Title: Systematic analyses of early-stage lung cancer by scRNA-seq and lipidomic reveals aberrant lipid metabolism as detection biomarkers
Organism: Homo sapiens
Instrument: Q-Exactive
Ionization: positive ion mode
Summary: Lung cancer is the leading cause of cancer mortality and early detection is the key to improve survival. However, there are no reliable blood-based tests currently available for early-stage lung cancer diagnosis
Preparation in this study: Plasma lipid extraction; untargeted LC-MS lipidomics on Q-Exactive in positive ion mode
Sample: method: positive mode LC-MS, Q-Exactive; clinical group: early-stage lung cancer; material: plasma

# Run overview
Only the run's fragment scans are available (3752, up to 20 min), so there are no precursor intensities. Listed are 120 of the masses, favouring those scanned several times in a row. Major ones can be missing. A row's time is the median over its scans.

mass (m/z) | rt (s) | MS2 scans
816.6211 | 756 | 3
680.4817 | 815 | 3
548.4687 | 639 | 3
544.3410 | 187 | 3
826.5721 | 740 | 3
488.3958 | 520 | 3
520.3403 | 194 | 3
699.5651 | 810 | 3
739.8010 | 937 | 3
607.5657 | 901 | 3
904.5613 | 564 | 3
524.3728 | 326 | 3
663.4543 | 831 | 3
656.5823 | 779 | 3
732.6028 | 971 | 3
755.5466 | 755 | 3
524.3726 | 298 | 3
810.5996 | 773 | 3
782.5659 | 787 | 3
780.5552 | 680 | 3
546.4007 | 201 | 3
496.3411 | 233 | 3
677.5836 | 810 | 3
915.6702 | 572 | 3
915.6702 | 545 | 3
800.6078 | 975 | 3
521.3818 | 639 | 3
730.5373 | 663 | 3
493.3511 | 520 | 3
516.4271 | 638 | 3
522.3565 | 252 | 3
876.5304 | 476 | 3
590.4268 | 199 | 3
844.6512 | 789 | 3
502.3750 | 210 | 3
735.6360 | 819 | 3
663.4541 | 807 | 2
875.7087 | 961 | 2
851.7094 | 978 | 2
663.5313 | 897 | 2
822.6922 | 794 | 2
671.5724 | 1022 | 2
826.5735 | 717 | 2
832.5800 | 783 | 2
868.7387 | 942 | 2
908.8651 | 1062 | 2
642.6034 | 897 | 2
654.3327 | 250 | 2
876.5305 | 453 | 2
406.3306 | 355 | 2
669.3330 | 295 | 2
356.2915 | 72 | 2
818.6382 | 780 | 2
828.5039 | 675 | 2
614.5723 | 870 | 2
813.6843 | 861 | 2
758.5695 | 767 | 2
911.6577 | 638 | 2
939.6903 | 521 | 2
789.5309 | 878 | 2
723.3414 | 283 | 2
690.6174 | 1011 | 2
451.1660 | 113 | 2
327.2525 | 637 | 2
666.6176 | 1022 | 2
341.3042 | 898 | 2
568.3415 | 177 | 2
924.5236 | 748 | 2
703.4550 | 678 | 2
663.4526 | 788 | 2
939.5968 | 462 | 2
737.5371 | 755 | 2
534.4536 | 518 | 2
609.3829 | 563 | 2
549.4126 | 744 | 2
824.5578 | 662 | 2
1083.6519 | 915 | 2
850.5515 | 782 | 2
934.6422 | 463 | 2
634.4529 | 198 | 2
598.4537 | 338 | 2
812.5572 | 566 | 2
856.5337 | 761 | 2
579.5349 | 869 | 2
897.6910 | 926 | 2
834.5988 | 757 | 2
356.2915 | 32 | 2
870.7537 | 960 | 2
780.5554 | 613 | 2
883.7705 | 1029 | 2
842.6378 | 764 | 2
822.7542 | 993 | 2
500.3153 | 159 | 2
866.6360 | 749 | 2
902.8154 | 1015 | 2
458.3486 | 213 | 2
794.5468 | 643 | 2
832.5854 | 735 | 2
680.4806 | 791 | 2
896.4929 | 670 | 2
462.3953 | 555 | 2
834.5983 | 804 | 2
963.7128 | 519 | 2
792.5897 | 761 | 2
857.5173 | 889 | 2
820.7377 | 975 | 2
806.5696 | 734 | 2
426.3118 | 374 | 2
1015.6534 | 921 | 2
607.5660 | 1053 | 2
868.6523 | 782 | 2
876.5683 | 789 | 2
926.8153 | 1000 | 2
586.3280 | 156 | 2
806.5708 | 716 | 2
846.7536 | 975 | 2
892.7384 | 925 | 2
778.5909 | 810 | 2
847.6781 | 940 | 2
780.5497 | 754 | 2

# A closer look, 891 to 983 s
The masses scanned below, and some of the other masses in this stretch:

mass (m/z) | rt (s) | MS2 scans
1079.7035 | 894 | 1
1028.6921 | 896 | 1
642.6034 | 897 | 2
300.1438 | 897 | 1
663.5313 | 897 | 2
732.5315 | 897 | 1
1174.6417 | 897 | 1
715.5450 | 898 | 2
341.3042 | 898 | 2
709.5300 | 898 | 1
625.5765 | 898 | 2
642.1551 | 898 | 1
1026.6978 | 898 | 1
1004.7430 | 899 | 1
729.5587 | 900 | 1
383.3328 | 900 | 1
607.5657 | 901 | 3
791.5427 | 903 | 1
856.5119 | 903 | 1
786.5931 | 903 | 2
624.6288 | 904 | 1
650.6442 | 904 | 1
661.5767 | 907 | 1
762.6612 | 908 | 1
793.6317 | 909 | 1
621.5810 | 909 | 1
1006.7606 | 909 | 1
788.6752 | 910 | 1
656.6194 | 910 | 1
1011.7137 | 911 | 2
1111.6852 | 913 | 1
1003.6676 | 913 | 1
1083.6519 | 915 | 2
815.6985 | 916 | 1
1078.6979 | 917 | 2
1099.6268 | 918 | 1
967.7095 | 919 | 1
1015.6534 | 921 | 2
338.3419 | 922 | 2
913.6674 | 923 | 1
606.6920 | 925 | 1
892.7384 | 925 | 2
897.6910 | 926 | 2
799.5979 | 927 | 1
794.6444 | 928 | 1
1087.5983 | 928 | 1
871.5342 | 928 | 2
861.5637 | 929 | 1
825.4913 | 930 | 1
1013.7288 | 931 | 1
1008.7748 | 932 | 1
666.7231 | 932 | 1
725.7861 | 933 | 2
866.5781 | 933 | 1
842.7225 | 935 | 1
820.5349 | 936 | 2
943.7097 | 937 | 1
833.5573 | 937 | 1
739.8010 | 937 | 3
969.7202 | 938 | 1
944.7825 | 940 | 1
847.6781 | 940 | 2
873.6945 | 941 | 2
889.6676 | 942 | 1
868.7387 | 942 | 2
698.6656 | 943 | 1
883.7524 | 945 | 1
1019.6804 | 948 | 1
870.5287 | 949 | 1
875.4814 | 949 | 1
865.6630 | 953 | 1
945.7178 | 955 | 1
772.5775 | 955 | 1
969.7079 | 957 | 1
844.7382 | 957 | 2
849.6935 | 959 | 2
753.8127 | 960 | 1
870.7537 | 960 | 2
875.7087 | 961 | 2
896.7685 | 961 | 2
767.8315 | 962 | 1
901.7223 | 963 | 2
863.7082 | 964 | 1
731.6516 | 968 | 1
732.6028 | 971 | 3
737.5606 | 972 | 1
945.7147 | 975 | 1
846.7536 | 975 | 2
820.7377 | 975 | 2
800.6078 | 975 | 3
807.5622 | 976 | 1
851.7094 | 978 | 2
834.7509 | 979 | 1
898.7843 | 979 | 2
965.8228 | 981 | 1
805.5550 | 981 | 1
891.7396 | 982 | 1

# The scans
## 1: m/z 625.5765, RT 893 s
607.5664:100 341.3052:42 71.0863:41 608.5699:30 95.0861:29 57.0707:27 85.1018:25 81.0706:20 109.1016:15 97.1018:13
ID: Tentative: DG 18:0_18:0 (C39H76O5, [M+H]+). The spectrum gives chain length, not branching or attachment site. Belongs to diacylglycerol.

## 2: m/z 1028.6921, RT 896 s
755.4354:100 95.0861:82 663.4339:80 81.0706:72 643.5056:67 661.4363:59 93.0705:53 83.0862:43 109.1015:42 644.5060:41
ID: By mass alone: 109.1015 C8H13+, 95.0861 C7H11+, 93.0705 C7H9+, 83.0862 C6H11+, 81.0706 C6H9+.

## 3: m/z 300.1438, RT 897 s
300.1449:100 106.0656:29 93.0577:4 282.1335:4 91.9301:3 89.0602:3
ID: C14H22NO6+ fits the precursor's mass; [M+H]+ of C14H21NO6. Structure not assigned.

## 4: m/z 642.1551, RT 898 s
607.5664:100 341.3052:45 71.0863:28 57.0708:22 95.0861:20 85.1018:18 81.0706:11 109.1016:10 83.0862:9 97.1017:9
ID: By mass alone: 95.0861 C7H11+, 85.1018 C6H13+, 81.0706 C6H9+, 71.0863 C5H11+, 57.0708 C4H9+.

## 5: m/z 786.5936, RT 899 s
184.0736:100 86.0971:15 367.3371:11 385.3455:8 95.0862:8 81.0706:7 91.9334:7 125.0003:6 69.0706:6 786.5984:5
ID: Ion formula probably C44H85NO8P+. A better scan would help confirm this. (p = 0.67)

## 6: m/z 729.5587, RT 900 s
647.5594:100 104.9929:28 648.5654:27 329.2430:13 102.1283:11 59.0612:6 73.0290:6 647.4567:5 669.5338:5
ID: By mass alone: 102.1283 C6H16N+, 73.0290 C3H5O2+, 59.0612 C2H7N2+.

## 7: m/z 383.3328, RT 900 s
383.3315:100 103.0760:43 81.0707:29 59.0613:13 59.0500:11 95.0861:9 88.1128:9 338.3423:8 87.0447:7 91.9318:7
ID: Ion formula C27H43O+; adduct and structure open. A better scan would help confirm this.

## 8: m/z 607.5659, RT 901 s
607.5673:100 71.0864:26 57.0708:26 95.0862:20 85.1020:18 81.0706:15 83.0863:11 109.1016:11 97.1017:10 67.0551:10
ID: Elutes with scan 1, and together they fit one molecule, C39H76O5, as [M+H]+ there and [M+H-H2O]+ here. The ion is then C39H75O4+.

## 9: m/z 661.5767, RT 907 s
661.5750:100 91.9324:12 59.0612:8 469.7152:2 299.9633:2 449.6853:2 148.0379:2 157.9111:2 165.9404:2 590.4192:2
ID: Ion formula C40H78NaO5+; adduct and structure open. Another ion of the same compound would help confirm this.

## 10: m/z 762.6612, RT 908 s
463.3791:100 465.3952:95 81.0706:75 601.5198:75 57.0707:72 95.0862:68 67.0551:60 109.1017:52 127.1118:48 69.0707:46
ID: Level 3: TG 44:3 | C47H84O6 | [M+NH4]+.

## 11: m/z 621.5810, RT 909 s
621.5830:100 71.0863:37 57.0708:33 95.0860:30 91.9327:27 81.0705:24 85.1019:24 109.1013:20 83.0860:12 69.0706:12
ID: Ion formula probably C40H77O4+.

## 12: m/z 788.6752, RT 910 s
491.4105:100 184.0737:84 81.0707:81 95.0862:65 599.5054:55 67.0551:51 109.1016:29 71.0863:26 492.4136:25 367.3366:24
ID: Precursor ion composition C49H90NO6+; no structure assigned.

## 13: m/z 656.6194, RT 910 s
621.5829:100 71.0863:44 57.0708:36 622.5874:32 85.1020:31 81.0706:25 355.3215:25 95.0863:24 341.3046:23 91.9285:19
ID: Fragments are those of a diacylglycerol. Mass fits DG 18:0_19:0, C40H78O5, as [M+NH4]+.

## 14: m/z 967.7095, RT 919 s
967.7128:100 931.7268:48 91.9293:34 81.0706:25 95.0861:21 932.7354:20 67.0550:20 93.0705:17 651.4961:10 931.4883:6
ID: By mass alone: 95.0861 C7H11+, 93.0705 C7H9+, 81.0706 C6H9+, 67.0550 C5H7+.

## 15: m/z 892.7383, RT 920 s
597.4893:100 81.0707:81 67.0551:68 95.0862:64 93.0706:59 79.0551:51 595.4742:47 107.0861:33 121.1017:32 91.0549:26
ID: triacylglycerol; TG 54:8; C57H94O6; [M+NH4]+.

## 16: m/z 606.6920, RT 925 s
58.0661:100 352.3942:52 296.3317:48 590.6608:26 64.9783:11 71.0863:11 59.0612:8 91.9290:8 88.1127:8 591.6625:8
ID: Ion formula probably C42H88N+. (p = 0.79) Likely class: Organonitrogen compounds.

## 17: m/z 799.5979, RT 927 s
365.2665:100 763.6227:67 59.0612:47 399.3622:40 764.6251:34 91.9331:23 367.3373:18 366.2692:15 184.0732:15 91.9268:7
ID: Ion formula probably C44H84N2O8P+. Another ion of the same compound would help confirm this.

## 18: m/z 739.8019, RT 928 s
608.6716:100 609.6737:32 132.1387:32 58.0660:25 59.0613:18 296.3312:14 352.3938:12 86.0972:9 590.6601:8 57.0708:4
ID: By mass alone: 132.1387 C7H18NO+, 86.0972 C5H12N+, 59.0613 C2H7N2+, 58.0660 C3H8N+.

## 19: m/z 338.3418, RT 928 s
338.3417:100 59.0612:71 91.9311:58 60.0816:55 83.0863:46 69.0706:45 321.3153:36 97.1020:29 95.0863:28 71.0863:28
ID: C22H44NO+; most likely C22H43NO as [M+H]+. No structure assigned. (p = 0.80)

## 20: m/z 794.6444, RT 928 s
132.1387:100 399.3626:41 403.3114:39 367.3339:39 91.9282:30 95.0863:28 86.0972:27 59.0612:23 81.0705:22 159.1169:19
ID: By mass alone: 132.1387 C7H18NO+, 95.0863 C7H11+, 86.0972 C5H12N+, 81.0705 C6H9+, 59.0612 C2H7N2+.

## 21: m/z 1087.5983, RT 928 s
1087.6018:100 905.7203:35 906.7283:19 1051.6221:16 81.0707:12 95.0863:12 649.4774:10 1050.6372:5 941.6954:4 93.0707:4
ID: Mass differences fit HCl to 1051.6221. By mass alone: 95.0863 C7H11+, 93.0707 C7H9+, 81.0707 C6H9+.

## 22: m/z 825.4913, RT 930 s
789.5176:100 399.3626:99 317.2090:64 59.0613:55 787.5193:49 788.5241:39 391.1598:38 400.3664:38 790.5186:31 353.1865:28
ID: Mass differences fit HCl to 789.5176. By mass alone: 59.0613 C2H7N2+.

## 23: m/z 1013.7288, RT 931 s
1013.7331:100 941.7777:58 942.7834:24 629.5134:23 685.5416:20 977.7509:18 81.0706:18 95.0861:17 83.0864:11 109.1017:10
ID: Mass differences fit HCl to 977.7509. By mass alone: 109.1017 C8H13+, 95.0861 C7H11+, 83.0864 C6H11+, 81.0706 C6H9+.

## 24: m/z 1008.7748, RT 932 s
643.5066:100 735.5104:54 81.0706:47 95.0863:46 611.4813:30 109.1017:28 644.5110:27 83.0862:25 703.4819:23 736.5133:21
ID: By mass alone: 109.1017 C8H13+, 95.0863 C7H11+, 83.0862 C6H11+, 81.0706 C6H9+.

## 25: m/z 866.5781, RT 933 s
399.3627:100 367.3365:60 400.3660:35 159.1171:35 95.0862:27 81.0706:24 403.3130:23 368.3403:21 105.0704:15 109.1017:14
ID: By mass alone: 109.1017 C8H13+, 105.0704 C8H9+, 95.0862 C7H11+, 81.0706 C6H9+.

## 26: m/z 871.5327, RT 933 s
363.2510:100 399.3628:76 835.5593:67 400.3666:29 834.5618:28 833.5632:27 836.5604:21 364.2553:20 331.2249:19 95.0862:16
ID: Mass differences fit HCl to 835.5593. By mass alone: 95.0862 C7H11+.

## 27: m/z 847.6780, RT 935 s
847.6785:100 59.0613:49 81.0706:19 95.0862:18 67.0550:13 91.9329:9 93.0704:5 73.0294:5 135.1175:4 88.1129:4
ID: Ion formula probably C53H92NaO6+. A better scan would help confirm this. (p = 0.71)

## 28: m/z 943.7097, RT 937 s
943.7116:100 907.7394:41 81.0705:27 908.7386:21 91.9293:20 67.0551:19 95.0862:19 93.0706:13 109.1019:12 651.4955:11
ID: C58H96NaO8+; most likely C29H48O4 as [2M+Na]+. No structure assigned. (p = 0.79) Likely class: Benzene and substituted derivatives. Another ion of the same compound would help confirm this.

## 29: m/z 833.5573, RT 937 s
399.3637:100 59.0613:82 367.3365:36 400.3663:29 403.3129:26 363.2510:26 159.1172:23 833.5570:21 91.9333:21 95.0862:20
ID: By mass alone: 95.0862 C7H11+, 59.0613 C2H7N2+.

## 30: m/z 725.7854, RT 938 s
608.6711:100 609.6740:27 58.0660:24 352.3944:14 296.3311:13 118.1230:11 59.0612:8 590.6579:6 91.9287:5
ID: By mass alone: 118.1230 C6H16NO+, 59.0612 C2H7N2+, 58.0660 C3H8N+.

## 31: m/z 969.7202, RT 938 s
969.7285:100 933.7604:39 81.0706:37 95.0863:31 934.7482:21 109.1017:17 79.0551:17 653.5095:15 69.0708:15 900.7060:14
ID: By mass alone: 109.1017 C8H13+, 95.0863 C7H11+, 81.0706 C6H9+, 79.0551 C6H7+, 69.0708 C5H9+.

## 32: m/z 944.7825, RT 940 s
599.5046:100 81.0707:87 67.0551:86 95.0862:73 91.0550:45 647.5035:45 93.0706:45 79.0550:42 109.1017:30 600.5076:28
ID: By mass alone: 95.0862 C7H11+, 93.0706 C7H9+, 91.0550 C7H7+, 81.0707 C6H9+, 67.0551 C5H7+.

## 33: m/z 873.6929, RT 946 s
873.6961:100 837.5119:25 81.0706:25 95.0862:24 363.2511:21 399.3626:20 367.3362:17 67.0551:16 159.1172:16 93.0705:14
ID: Ion formula C55H94NaO6+; adduct and structure open. (p = 0.97) Likely class: Glycerolipids. Another ion of the same compound would help confirm this.

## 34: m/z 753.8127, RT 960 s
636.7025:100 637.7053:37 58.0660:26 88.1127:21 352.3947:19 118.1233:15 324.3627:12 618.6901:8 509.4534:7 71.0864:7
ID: By mass alone: 118.1233 C6H16NO+, 88.1127 C5H14N+, 71.0864 C5H11+, 58.0660 C3H8N+.

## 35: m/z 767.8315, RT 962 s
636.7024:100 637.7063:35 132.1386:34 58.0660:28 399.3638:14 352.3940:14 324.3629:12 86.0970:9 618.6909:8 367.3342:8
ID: By mass alone: 132.1386 C7H18NO+, 86.0970 C5H12N+, 58.0660 C3H8N+.

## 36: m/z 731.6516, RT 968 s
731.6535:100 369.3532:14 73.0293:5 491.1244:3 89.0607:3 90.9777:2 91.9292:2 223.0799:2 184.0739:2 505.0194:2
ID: Ion formula probably C45H88NaO5+.

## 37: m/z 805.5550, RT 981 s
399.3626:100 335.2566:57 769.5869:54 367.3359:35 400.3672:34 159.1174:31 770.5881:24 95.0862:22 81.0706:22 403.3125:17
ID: By mass alone: 159.1174 C12H15+, 95.0862 C7H11+, 81.0706 C6H9+.

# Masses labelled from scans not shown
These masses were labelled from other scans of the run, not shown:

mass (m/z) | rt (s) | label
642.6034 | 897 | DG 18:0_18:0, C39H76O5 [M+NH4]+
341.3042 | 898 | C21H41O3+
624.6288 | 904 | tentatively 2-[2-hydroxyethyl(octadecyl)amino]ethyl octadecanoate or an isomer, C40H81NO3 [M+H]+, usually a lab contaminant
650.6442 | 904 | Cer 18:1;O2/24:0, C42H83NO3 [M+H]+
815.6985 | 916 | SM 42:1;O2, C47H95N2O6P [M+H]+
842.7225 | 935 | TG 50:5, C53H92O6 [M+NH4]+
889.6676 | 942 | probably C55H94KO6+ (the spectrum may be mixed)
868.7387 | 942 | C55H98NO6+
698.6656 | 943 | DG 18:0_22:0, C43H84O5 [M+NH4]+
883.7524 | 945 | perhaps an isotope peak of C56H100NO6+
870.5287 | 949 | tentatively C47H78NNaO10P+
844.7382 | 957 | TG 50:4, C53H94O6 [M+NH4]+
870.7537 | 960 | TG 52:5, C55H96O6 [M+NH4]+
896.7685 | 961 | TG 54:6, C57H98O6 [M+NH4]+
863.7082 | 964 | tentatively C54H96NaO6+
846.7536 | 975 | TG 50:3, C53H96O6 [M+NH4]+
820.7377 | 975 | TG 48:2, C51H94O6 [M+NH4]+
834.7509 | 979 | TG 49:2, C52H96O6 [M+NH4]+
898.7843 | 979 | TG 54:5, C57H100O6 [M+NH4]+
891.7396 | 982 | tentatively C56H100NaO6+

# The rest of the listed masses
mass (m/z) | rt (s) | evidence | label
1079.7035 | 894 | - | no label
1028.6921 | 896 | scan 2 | no label
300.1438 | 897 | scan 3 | probably C14H21NO6 [M+H]+
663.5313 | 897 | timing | probably [M+K]+ of the molecule that gives 642.6034 (DG 18:0_18:0)
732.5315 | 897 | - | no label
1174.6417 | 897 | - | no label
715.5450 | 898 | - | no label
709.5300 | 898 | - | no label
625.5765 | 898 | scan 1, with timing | probably [M+H]+ of the molecule that gives 642.6034 (DG 18:0_18:0)
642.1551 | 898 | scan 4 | no label
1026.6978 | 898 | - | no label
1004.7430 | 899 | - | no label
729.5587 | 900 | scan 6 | no label
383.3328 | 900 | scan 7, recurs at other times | probably C27H43O+ (perhaps background, or a peak's tail)
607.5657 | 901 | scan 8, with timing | probably [M+H-H2O]+ of the molecule that gives 642.6034 (DG 18:0_18:0)
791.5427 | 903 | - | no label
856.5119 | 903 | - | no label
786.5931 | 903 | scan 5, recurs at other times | tentatively C44H85NO8P+ (perhaps background, or a peak's tail)
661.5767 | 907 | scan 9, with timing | probably [M+Na]+ of the molecule that gives 656.6194 (DG 18:0_19:0)
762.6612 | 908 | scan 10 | TG 44:3, C47H84O6 [M+NH4]+
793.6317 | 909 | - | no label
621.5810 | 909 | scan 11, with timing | probably [M+H-H2O]+ of the molecule that gives 656.6194 (DG 18:0_19:0)
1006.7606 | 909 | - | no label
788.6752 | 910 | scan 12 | C49H90NO6+
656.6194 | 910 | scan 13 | DG 18:0_19:0, C40H78O5 [M+NH4]+
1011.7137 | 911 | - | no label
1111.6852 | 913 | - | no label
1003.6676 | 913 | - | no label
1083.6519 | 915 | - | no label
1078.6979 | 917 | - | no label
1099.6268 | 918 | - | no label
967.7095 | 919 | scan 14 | no label
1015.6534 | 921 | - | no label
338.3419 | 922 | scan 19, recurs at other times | probably C22H43NO [M+H]+ (perhaps background, or a peak's tail)
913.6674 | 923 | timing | probably [M+K]+ of the molecule that gives 892.7384 (TG 54:8)
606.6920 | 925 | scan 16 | tentatively C42H88N+
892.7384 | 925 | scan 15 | TG 54:8, C57H94O6 [M+NH4]+
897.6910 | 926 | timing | probably [M+Na]+ of the molecule that gives 892.7384 (TG 54:8)
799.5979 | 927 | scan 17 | tentatively C44H84N2O8P+
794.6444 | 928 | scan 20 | no label
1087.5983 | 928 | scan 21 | no label
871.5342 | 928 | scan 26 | no label
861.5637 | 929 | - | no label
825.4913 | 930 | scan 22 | no label
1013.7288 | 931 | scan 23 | no label
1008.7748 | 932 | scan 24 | no label
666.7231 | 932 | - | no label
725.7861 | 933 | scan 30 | no label
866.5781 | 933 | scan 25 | no label
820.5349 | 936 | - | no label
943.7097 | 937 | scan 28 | probably C29H48O4 [2M+Na]+
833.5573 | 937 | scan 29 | no label
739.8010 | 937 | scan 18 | no label
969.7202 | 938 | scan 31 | no label
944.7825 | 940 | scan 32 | no label
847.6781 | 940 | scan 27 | tentatively C53H92NaO6+
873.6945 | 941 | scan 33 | probably C55H94NaO6+
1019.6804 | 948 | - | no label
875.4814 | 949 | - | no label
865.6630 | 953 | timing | probably [M+K]+ of the molecule that gives 844.7382 (TG 50:4)
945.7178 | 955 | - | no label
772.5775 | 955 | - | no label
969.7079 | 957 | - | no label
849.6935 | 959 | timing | probably [M+Na]+ of the molecule that gives 844.7382 (TG 50:4)
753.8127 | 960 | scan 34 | no label
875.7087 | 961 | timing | probably [M+Na]+ of the molecule that gives 870.7537 (TG 52:5)
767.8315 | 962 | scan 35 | no label
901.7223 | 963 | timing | probably [M+Na]+ of the molecule that gives 896.7685 (TG 54:6)
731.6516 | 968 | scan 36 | tentatively C45H88NaO5+
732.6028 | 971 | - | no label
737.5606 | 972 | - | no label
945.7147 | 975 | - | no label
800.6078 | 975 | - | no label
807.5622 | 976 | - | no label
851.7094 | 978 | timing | probably [M+Na]+ of the molecule that gives 846.7536 (TG 50:3)
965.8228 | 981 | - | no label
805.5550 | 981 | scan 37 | no label

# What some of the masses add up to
- At 897 s, 4 masses probably come from one molecule, DG 18:0_18:0 (C39H76O5): 642.6034 [M+NH4]+, 625.5765 [M+H]+, 663.5313 [M+K]+ and 607.5657 [M+H-H2O]+.
- At 910 s, 3 masses probably come from one molecule, DG 18:0_19:0 (C40H78O5): 656.6194 [M+NH4]+, 661.5767 [M+Na]+ and 621.5810 [M+H-H2O]+.
- At 925 s, 3 masses probably come from one molecule, TG 54:8 (C57H94O6): 892.7384 [M+NH4]+, 897.6910 [M+Na]+ and 913.6674 [M+K]+.
- At 957 s, 3 masses probably come from one molecule, TG 50:4 (C53H94O6): 844.7382 [M+NH4]+, 849.6935 [M+Na]+ and 865.6630 [M+K]+.
- At 960 s, 2 masses probably come from one molecule, TG 52:5 (C55H96O6): 870.7537 [M+NH4]+ and 875.7087 [M+Na]+.
- At 961 s, 2 masses probably come from one molecule, TG 54:6 (C57H98O6): 896.7685 [M+NH4]+ and 901.7223 [M+Na]+.
- At 975 s, 2 masses probably come from one molecule, TG 50:3 (C53H96O6): 846.7536 [M+NH4]+ and 851.7094 [M+Na]+.